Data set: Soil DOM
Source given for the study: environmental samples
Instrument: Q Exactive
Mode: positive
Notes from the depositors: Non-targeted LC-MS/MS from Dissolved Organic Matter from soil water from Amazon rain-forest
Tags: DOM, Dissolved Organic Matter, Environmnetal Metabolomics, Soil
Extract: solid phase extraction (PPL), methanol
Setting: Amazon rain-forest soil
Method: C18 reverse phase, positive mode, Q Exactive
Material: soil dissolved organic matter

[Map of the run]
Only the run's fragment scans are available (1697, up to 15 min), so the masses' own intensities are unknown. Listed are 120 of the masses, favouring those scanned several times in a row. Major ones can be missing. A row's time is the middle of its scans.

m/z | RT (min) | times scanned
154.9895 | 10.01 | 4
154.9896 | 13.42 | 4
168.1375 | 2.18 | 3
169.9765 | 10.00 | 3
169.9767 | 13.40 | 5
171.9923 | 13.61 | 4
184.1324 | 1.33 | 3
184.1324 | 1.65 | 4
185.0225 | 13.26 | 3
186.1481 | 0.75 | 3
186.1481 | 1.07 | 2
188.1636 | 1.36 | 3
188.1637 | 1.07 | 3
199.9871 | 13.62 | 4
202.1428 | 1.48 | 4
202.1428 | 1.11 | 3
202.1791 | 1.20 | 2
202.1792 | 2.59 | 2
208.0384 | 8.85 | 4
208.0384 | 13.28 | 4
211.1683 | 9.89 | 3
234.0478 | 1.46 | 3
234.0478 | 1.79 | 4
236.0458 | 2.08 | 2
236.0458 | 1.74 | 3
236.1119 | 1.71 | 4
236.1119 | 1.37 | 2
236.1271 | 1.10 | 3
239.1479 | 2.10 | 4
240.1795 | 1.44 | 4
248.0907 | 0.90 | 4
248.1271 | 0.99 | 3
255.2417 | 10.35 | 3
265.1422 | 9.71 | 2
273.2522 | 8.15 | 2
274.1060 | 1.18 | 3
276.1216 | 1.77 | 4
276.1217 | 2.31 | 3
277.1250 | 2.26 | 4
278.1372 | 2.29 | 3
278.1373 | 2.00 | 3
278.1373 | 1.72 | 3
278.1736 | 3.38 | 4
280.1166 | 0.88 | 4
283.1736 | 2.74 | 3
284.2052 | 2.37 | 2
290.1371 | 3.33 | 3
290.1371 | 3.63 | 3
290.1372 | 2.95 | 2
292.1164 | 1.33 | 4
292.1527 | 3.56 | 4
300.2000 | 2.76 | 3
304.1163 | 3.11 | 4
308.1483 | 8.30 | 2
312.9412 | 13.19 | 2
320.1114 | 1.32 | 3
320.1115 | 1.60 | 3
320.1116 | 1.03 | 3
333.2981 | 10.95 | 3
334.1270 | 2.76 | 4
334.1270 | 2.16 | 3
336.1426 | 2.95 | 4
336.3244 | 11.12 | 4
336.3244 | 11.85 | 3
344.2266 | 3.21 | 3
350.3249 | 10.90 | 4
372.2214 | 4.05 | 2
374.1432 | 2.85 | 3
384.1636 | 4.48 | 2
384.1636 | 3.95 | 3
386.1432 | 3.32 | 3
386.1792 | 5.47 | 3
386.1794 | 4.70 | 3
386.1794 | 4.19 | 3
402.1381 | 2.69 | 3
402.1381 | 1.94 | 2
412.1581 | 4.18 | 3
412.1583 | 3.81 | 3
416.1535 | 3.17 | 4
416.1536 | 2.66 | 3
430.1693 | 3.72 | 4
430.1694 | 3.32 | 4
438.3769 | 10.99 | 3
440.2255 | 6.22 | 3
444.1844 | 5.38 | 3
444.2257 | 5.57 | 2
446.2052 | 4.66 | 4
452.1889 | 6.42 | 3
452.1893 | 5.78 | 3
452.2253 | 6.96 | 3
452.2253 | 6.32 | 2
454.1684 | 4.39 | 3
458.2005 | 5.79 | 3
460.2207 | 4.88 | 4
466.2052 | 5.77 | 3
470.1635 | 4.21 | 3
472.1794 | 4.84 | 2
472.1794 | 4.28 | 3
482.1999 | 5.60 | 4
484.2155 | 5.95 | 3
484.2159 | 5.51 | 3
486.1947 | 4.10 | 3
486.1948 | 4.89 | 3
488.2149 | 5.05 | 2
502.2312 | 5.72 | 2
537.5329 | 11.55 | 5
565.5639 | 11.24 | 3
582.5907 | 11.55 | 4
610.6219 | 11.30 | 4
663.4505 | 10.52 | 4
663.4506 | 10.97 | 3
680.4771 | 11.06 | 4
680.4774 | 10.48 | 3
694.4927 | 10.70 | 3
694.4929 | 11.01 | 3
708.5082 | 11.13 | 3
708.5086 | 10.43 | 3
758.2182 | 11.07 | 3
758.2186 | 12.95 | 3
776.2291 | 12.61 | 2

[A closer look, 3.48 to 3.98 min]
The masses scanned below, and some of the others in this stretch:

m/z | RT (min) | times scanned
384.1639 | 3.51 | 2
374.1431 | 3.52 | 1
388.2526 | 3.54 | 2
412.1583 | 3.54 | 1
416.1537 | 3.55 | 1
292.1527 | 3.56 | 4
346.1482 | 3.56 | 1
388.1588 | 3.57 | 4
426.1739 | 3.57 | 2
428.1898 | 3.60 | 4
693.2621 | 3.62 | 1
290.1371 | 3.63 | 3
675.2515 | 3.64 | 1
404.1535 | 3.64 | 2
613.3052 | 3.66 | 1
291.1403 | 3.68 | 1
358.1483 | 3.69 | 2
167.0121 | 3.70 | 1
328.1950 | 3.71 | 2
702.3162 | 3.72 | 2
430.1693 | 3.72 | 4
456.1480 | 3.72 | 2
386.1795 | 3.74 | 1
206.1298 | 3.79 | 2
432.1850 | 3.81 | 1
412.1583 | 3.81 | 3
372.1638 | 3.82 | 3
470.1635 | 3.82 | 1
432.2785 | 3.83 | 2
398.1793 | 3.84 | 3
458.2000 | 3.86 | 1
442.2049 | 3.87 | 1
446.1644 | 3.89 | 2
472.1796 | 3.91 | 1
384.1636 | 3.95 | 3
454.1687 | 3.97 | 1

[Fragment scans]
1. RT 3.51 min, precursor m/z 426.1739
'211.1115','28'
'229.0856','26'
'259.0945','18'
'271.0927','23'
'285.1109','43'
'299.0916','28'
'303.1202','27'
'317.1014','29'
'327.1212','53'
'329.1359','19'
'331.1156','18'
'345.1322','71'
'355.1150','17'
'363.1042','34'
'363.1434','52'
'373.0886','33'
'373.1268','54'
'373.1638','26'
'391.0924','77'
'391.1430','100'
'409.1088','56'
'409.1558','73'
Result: Ion formula probably C20H28NO9+. This ion alone may not settle the call. (p = 0.81).
Assigned peaks:
- 373.1268: C20H21O7+ (2 H2O + NH3 lost)
- 363.1434: C19H23O7+ (CH5NO2 lost)
- 355.1150: C20H19O6+
- 345.1322: C19H21O6+
- 331.1156: C18H19O6+
- 329.1359: C19H21O5+
- 327.1212: C19H19O5+
- 317.1014: C17H17O6+
- 285.1109: C17H17O4+
- 259.0945: C15H15O4+ (C5H13NO5 lost)
- 229.0856: C14H13O3+ (C6H15NO6 lost)
- 211.1115: C15H15O+

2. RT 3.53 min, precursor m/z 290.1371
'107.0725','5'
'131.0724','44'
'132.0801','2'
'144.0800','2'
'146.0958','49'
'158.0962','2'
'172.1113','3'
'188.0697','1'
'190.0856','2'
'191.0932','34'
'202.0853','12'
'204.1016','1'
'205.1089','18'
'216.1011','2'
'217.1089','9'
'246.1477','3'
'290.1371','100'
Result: Ion formula C16H20NO4+; adduct and structure open. (p = 0.96).
Assigned peaks:
- 290.1371: C16H20NO4+ precursor
- 246.1477: C15H20NO2+ (CO2 lost)
- 217.1089: C13H15NO2+•
- 205.1089: C12H15NO2+•
- 202.0853: C12H12NO2+ (C4H8O2 lost)
- 191.0932: C11H13NO2+•
- 190.0856: C11H12NO2+ (C5H8O2 lost)
- 172.1113: C12H14N+ (C4H6O4 lost)
- 146.0958: C10H12N+ (C6H8O4 lost)
- 131.0724: C9H9N+•

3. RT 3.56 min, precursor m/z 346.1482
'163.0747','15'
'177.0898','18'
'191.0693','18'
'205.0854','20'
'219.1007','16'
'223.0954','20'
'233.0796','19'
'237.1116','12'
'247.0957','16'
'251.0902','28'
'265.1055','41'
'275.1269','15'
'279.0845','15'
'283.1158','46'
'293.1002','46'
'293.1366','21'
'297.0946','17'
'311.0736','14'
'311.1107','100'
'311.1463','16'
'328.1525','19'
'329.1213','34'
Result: Ion C15H24NO8+, likely [M+NH4]+ of C15H20O8; structure open. (p = 0.96).
Assigned peaks:
- 329.1213: C15H21O8+ (NH3 lost)
- 311.1107: C15H19O7+ (H2O + NH3 lost)
- 293.1002: C15H17O6+ (2 H2O + NH3 lost)
- 283.1158: C14H19O6+ (CH5NO2 lost)
- 279.0845: C14H15O6+
- 265.1055: C14H17O5+
- 251.0902: C13H15O5+
- 247.0957: C14H15O4+
- 237.1116: C13H17O4+ (C2H7NO4 lost)
- 233.0796: C13H13O4+
- 223.0954: C12H15O4+ (C3H9NO4 lost)
- 219.1007: C13H15O3+
- 205.0854: C12H13O3+
- 177.0898: C11H13O2+ (C4H11NO6 lost)
- 163.0747: C10H11O2+ (C5H13NO6 lost)

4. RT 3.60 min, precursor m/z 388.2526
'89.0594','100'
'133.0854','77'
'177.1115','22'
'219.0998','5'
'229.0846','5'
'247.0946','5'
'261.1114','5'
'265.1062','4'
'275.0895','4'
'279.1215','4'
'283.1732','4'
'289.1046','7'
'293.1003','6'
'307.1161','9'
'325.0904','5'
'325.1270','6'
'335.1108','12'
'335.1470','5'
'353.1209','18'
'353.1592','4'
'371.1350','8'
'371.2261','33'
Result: Likely Octaethylene glycol, OCCOCCOCCOCCOCCOCCOCCOCCO (C16H34O9, [M+NH4]+). (p = 0.86). Likely class: Organooxygen compounds.
Possible structures for C16H34O9 [M+NH4]+ (probability):
- 86% Octaethylene glycol, OCCOCCOCCOCCOCCOCCOCCOCCO
- 14% something else
Assigned peaks:
- 371.2261: C16H35O9+ (NH3 lost)
- 283.1732: C12H27O7+ (*OCCOCCOCCOCCOCCOCCO)
- 177.1115: C8H17O4+ (*CCOCCOCCOCCO)
- 133.0854: C6H13O3+ (*CCOCCOCCO)
- 89.0594: C4H9O2+ (*CCOCCO)

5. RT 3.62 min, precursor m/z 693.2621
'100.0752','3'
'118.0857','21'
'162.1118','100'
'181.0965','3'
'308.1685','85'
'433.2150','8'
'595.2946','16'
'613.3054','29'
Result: Precursor loses SO3 to 613.3054. By mass alone: 162.1118 C7H16NO3+, 118.0857 C5H12NO2+.

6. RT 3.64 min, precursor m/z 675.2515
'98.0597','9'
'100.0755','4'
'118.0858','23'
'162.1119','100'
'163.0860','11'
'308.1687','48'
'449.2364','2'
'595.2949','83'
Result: Precursor loses SO3 to 595.2949. By mass alone: 162.1119 C7H16NO3+, 118.0858 C5H12NO2+, 98.0597 C5H8NO+.

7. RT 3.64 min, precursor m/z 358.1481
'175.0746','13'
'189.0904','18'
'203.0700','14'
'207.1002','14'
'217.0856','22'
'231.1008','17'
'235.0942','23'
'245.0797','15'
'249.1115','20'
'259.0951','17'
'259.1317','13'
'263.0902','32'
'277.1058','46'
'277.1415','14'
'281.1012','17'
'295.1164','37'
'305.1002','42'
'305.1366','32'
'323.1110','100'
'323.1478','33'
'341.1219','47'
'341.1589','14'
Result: Ion C16H24NO8+, likely [M+NH4]+ of C16H20O8; structure open. (p = 0.94).
Assigned peaks:
- 341.1219: C16H21O8+ (NH3 lost)
- 323.1110: C16H19O7+ (H2O + NH3 lost)
- 305.1002: C16H17O6+ (2 H2O + NH3 lost)
- 295.1164: C15H19O6+ (CH5NO2 lost)
- 281.1012: C14H17O6+ (C2H7NO2 lost)
- 277.1058: C15H17O5+
- 263.0902: C14H15O5+
- 259.0951: C15H15O4+
- 249.1115: C14H17O4+ (C2H7NO4 lost)
- 245.0797: C14H13O4+
- 231.1008: C14H15O3+
- 217.0856: C13H13O3+
- 207.1002: C12H15O3+ (C4H9NO5 lost)
- 189.0904: C12H13O2+ (C4H11NO6 lost)
- 175.0746: C11H11O2+ (C5H13NO6 lost)

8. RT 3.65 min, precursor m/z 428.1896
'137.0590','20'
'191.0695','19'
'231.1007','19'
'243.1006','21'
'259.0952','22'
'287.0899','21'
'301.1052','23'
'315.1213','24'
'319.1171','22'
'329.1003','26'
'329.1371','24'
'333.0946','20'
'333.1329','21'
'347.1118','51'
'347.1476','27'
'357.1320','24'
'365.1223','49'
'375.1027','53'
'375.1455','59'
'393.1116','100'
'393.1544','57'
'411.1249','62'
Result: Ion C20H30NO9+, likely [M+NH4]+ of C20H26O9; structure open. (p = 0.92).
Assigned peaks:
- 365.1223: C18H21O8+
- 357.1320: C20H21O6+
- 347.1476: C19H23O6+
- 347.1118: C18H19O7+
- 333.1329: C18H21O6+
- 333.0946: C17H17O7+
- 329.1371: C19H21O5+
- 329.1003: C18H17O6+
- 319.1171: C17H19O6+
- 315.1213: C18H19O5+
- 301.1052: C17H17O5+
- 231.1007: C14H15O3+ (C6H15NO6 lost)
- 191.0695: C11H11O3+
- 137.0590: C8H9O2+

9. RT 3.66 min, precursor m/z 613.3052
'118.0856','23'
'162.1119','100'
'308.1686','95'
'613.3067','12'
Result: Candidate ion formulas, none certain: C28H45N4O11+ 0.40. By mass alone: 162.1119 C7H16NO3+, 118.0856 C5H12NO2+.

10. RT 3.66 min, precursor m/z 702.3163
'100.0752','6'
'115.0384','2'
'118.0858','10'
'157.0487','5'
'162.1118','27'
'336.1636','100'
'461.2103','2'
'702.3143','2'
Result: By mass alone: 162.1118 C7H16NO3+, 157.0487 C7H9O4+, 118.0858 C5H12NO2+, 100.0752 C5H10NO+.

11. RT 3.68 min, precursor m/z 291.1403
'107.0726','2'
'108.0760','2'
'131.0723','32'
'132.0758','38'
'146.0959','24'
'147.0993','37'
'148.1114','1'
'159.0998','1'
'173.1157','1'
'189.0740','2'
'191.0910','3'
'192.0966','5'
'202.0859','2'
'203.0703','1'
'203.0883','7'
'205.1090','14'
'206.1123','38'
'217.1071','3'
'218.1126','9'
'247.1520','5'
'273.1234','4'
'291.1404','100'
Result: Ion formula C16H20NO4+; adduct and structure open. What was isolated is the M+1 isotope of that ion.

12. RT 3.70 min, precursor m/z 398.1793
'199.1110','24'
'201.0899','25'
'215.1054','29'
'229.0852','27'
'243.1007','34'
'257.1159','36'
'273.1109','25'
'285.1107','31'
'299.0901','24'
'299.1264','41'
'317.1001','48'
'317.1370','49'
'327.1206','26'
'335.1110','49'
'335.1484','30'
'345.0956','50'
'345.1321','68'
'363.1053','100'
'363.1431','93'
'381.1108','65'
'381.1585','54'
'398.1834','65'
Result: Precursor loses H2O + NH3 to 363.1431.

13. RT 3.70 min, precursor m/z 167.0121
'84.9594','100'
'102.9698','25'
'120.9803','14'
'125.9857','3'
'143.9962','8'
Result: Likely inorganic or metal-containing ion. (p = 0.80)

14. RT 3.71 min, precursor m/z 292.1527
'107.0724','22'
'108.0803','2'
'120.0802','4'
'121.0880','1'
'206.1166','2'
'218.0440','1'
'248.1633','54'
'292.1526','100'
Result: Ion formula C16H22NO4+; adduct and structure open. (p = 0.98).
Assigned peaks:
- 292.1526: C16H22NO4+ precursor
- 248.1633: C15H22NO2+ (CO2 lost)
- 120.0802: C8H10N+ (C8H12O4 lost)
- 108.0803: C7H10N+ (C9H12O4 lost)
- 107.0724: C7H9N+•

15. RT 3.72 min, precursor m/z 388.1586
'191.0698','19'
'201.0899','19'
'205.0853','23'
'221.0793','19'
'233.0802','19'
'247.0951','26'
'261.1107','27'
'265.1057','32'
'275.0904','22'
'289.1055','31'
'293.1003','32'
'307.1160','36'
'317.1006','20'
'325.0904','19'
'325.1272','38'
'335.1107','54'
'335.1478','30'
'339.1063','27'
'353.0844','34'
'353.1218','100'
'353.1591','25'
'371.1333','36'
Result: Ion C17H26NO9+, likely [M+NH4]+ of C17H22O9; structure open. (p = 0.94). Likely class: Prenol lipids.
Assigned peaks:
- 353.1218: C17H21O8+ (H2O + NH3 lost)
- 339.1063: C16H19O8+
- 335.1107: C17H19O7+ (2 H2O + NH3 lost)
- 325.1272: C16H21O7+ (CH5NO2 lost)
- 325.0904: C15H17O8+
- 317.1006: C17H17O6+
- 307.1160: C16H19O6+
- 293.1003: C15H17O6+
- 289.1055: C16H17O5+
- 275.0904: C15H15O5+
- 265.1057: C14H17O5+ (C3H9NO4 lost)
- 261.1107: C15H17O4+
- 247.0951: C14H15O4+
- 221.0793: C12H13O4+ (C5H13NO5 lost)
- 205.0853: C12H13O3+ (C5H13NO6 lost)
- 201.0899: C13H13O2+
- 191.0698: C11H11O3+ (C6H15NO6 lost)

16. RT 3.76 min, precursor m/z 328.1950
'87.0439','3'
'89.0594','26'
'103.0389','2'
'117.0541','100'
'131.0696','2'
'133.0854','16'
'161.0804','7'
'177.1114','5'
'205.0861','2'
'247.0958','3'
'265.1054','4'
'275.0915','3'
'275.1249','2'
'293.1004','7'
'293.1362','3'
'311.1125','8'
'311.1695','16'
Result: [M+NH4]+ of C13H26O8; a weak lead is COC(=O)COCCOCCOCCOCCOCCO or something close to it. (p = 0.52).
Possible structures for C13H26O8 [M+NH4]+ (probability):
- 24% COC(=O)COCCOCCOCCOCCOCCO
- 76% something else
Assigned peaks:
- 311.1695: C13H27O8+ (NH3 lost)
- 177.1114: C8H17O4+ (C5H13NO4 lost)
- 161.0804: C7H13O4+
- 133.0854: C6H13O3+ (C7H17NO5 lost)
- 117.0541: C5H9O3+
- 89.0594: C4H9O2+

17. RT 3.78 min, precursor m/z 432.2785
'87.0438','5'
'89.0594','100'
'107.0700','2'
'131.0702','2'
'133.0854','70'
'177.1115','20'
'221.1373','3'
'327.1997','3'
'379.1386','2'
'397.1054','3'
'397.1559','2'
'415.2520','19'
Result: Likely Nonaethylene glycol, OCCOCCOCCOCCOCCOCCOCCOCCOCCO (C18H38O10, [M+NH4]+). (p = 0.87). Likely class: Organooxygen compounds.
Possible structures for C18H38O10 [M+NH4]+ (probability):
- 87% Nonaethylene glycol, OCCOCCOCCOCCOCCOCCOCCOCCOCCO
- 13% something else
Assigned peaks:
- 415.2520: C18H39O10+ (NH3 lost)
- 177.1115: C8H17O4+ (*CCOCCOCCOCCO)
- 133.0854: C6H13O3+ (*CCOCCOCCO)
- 89.0594: C4H9O2+ (*CCOCCO)
- 87.0438: C4H7O2+

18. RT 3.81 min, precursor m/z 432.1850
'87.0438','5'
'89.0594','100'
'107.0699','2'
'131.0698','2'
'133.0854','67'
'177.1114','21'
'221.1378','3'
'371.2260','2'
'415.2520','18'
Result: Ion formula probably C19H30NO10+. (p = 0.81).
Assigned peaks:
- 177.1114: C8H17O4+
- 133.0854: C6H13O3+
- 89.0594: C4H9O2+
- 87.0438: C4H7O2+

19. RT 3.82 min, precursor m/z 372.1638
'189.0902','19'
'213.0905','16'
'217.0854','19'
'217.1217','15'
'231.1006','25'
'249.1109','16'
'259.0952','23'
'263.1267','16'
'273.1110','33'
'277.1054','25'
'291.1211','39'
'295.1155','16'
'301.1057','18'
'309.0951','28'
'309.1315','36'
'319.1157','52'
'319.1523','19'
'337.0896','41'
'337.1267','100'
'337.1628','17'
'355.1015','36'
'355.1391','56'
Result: Ion C17H26NO8+, likely [M+NH4]+ of C17H22O8; structure open. (p = 0.93).
Assigned peaks:
- 337.1267: C17H21O7+ (H2O + NH3 lost)
- 319.1157: C17H19O6+ (2 H2O + NH3 lost)
- 309.1315: C16H21O6+ (CH5NO2 lost)
- 309.0951: C15H17O7+
- 301.1057: C17H17O5+
- 295.1155: C15H19O6+ (C2H7NO2 lost)
- 291.1211: C16H19O5+
- 277.1054: C15H17O5+
- 273.1110: C16H17O4+
- 263.1267: C15H19O4+ (C2H7NO4 lost)
- 259.0952: C15H15O4+
- 249.1109: C14H17O4+ (C3H9NO4 lost)
- 231.1006: C14H15O3+
- 217.1217: C14H17O2+ (C3H9NO6 lost)
- 213.0905: C14H13O2+
- 189.0902: C12H13O2+ (C5H13NO6 lost)

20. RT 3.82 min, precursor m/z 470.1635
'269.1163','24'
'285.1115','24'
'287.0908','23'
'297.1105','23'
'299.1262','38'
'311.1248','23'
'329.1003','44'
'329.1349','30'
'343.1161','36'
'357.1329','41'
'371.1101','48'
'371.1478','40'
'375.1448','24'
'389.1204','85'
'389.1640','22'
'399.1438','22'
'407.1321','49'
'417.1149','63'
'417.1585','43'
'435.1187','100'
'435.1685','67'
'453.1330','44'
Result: Ion formula probably C21H28NO11+. This scan alone may not settle the call. (p = 0.80).
Assigned peaks:
- 407.1321: C20H23O9+ (CH5NO2 lost)
- 389.1204: C20H21O8+
- 371.1101: C20H19O7+
- 357.1329: C20H21O6+
- 343.1161: C19H19O6+
- 329.1003: C18H17O6+
- 299.1262: C18H19O4+ (C3H9NO7 lost)
- 297.1105: C18H17O4+
- 287.0908: C16H15O5+ (C5H13NO6 lost)
- 285.1115: C17H17O4+ (C4H11NO7 lost)
- 269.1163: C17H17O3+

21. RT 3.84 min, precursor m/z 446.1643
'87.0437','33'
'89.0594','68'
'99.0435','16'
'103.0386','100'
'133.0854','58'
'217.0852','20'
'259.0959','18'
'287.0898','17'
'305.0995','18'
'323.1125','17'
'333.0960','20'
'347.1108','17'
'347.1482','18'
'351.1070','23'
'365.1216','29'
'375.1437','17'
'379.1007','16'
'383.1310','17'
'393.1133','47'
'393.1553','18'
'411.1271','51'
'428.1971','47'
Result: Ion C19H28NO11+, likely [M+NH4]+ of C19H24O11; structure open. This scan alone may not settle the call. (p = 0.91).
Assigned peaks:
- 411.1271: C19H23O10+ (H2O + NH3 lost)
- 383.1310: C18H23O9+ (CH5NO2 lost)
- 379.1007: C18H19O9+
- 365.1216: C18H21O8+
- 351.1070: C17H19O8+
- 347.1108: C18H19O7+
- 333.0960: C17H17O7+
- 287.0898: C16H15O5+
- 217.0852: C13H13O3+
- 133.0854: C6H13O3+
- 103.0386: C4H7O3+
- 99.0435: C5H7O2+
- 89.0594: C4H9O2+
- 87.0437: C4H7O2+

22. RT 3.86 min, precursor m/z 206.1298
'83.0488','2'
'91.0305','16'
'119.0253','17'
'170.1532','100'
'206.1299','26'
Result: Ion C10H21ClNO+, likely [M+H]+ of C10H20ClNO; structure open. (p = 0.99). Likely class: Fatty Acyls.
Possible structures for C10H20ClNO [M+H]+ (probability):
- 16% 5-chloro-N-(3-methylbutyl)pentanamide, CC(C)CCNC(=O)CCCCCl
- 15% 5-chloro-N-pentylpentanamide, CCCCCNC(=O)CCCCCl
- 3% 5-chloro-N-(2-methylbutyl)pentanamide, CCC(C)CNC(=O)CCCCCl
- 66% something else
Assigned peaks:
- 206.1299: C10H21ClNO+ precursor
- 170.1532: C10H20NO+ (HCl lost)
- 119.0253: C5H8ClO+ (C5H13N lost)
- 91.0305: C4H8Cl+ (C6H13NO lost)

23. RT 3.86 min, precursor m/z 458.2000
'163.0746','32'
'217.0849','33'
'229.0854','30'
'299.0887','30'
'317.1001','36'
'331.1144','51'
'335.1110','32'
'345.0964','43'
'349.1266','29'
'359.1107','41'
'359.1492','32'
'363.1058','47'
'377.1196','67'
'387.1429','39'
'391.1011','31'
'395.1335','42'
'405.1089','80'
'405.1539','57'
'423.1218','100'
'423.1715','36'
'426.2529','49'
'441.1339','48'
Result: Ion C21H32NO10+, likely [M+NH4]+ of C21H28O10; structure open.

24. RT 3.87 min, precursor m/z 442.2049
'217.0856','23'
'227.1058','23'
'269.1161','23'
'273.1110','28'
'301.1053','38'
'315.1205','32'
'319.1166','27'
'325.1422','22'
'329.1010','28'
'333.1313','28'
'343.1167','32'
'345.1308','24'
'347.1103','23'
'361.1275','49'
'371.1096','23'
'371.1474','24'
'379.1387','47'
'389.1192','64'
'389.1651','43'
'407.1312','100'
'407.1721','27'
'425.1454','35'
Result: Ion C21H32NO9+, likely [M+NH4]+ of C21H28O9; structure open.

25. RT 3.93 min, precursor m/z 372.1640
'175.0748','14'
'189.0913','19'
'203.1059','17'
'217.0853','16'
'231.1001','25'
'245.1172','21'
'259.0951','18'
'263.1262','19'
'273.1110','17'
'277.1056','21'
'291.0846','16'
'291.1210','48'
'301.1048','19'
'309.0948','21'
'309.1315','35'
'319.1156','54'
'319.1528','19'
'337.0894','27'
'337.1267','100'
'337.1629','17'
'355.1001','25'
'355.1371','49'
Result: Ion C17H26NO8+, likely [M+NH4]+ of C17H22O8; structure open. (p = 0.93).
Assigned peaks:
- 355.1371: C17H23O8+ (NH3 lost)
- 337.1267: C17H21O7+ (H2O + NH3 lost)
- 319.1156: C17H19O6+ (2 H2O + NH3 lost)
- 309.1315: C16H21O6+ (CH5NO2 lost)
- 309.0948: C15H17O7+
- 301.1048: C17H17O5+
- 291.1210: C16H19O5+
- 291.0846: C15H15O6+
- 277.1056: C15H17O5+
- 273.1110: C16H17O4+
- 263.1262: C15H19O4+ (C2H7NO4 lost)
- 259.0951: C15H15O4+
- 245.1172: C15H17O3+
- 231.1001: C14H15O3+
- 203.1059: C13H15O2+ (C4H11NO6 lost)
- 175.0748: C11H11O2+ (C6H15NO6 lost)

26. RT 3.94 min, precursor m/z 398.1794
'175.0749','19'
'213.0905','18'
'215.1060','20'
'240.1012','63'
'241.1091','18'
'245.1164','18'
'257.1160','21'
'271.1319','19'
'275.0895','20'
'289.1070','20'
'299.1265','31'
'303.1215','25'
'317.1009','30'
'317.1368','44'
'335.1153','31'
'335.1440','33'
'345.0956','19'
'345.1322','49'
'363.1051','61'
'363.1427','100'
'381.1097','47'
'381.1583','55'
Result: Ion C19H28NO8+, likely [M+NH4]+ of C19H24O8; structure open. (p = 0.93).
Assigned peaks:
- 363.1427: C19H23O7+ (H2O + NH3 lost)
- 345.1322: C19H21O6+ (2 H2O + NH3 lost)
- 317.1368: C18H21O5+
- 317.1009: C17H17O6+
- 303.1215: C17H19O5+
- 299.1265: C18H19O4+
- 271.1319: C17H19O3+
- 257.1160: C16H17O3+
- 245.1164: C15H17O3+ (C4H11NO5 lost)
- 215.1060: C14H15O2+ (C5H13NO6 lost)
- 213.0905: C14H13O2+
- 175.0749: C11H11O2+

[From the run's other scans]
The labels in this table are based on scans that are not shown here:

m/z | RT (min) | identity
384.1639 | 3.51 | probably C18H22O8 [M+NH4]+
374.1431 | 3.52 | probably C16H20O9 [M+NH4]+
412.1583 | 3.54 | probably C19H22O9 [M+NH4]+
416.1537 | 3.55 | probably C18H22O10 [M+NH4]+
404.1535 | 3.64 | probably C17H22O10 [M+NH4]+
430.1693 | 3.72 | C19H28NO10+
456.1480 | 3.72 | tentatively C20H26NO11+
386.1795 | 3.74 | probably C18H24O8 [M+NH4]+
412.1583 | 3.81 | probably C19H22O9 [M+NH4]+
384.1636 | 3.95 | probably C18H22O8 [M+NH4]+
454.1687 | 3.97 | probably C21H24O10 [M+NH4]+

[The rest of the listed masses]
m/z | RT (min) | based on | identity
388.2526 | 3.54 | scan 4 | likely Octaethylene glycol, C16H34O9 [M+NH4]+, usually a lab contaminant
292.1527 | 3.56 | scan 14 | C16H22NO4+
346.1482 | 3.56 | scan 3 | probably C15H20O8 [M+NH4]+
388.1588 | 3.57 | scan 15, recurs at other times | probably C17H22O9 [M+NH4]+ (perhaps background, or a peak's tail)
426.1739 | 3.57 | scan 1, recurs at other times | tentatively C20H28NO9+ (perhaps background, or a peak's tail)
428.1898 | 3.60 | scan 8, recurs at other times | probably C20H26O9 [M+NH4]+ (perhaps background, or a peak's tail)
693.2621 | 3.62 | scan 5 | unlabelled
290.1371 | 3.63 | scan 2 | C16H20NO4+
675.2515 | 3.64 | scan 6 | unlabelled
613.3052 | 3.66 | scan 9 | unlabelled
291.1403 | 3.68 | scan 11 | perhaps an isotope peak of C16H20NO4+
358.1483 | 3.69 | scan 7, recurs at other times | probably C16H20O8 [M+NH4]+ (perhaps background, or a peak's tail)
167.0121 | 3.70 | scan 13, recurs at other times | probably an inorganic or metal-containing ion (perhaps background, or a peak's tail)
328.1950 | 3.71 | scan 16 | tentatively COC(=O)COCCOCCOCCOCCOCCO or an isomer, C13H26O8 [M+NH4]+, usually a lab contaminant
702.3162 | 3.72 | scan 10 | unlabelled
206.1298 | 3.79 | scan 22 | probably C10H20ClNO [M+H]+
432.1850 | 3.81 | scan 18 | tentatively C19H30NO10+
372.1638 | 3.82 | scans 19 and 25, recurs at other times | probably C17H22O8 [M+NH4]+ (perhaps background, or a peak's tail)
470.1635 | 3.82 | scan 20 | tentatively C21H28NO11+
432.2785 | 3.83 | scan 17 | likely Nonaethylene glycol, C18H38O10 [M+NH4]+, usually a lab contaminant
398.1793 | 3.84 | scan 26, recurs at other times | probably C19H24O8 [M+NH4]+ (perhaps background, or a peak's tail)
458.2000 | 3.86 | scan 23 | probably C21H28O10 [M+NH4]+
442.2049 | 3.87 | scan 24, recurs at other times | probably C21H28O9 [M+NH4]+ (perhaps background, or a peak's tail)
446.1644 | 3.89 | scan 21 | probably C19H24O11 [M+NH4]+
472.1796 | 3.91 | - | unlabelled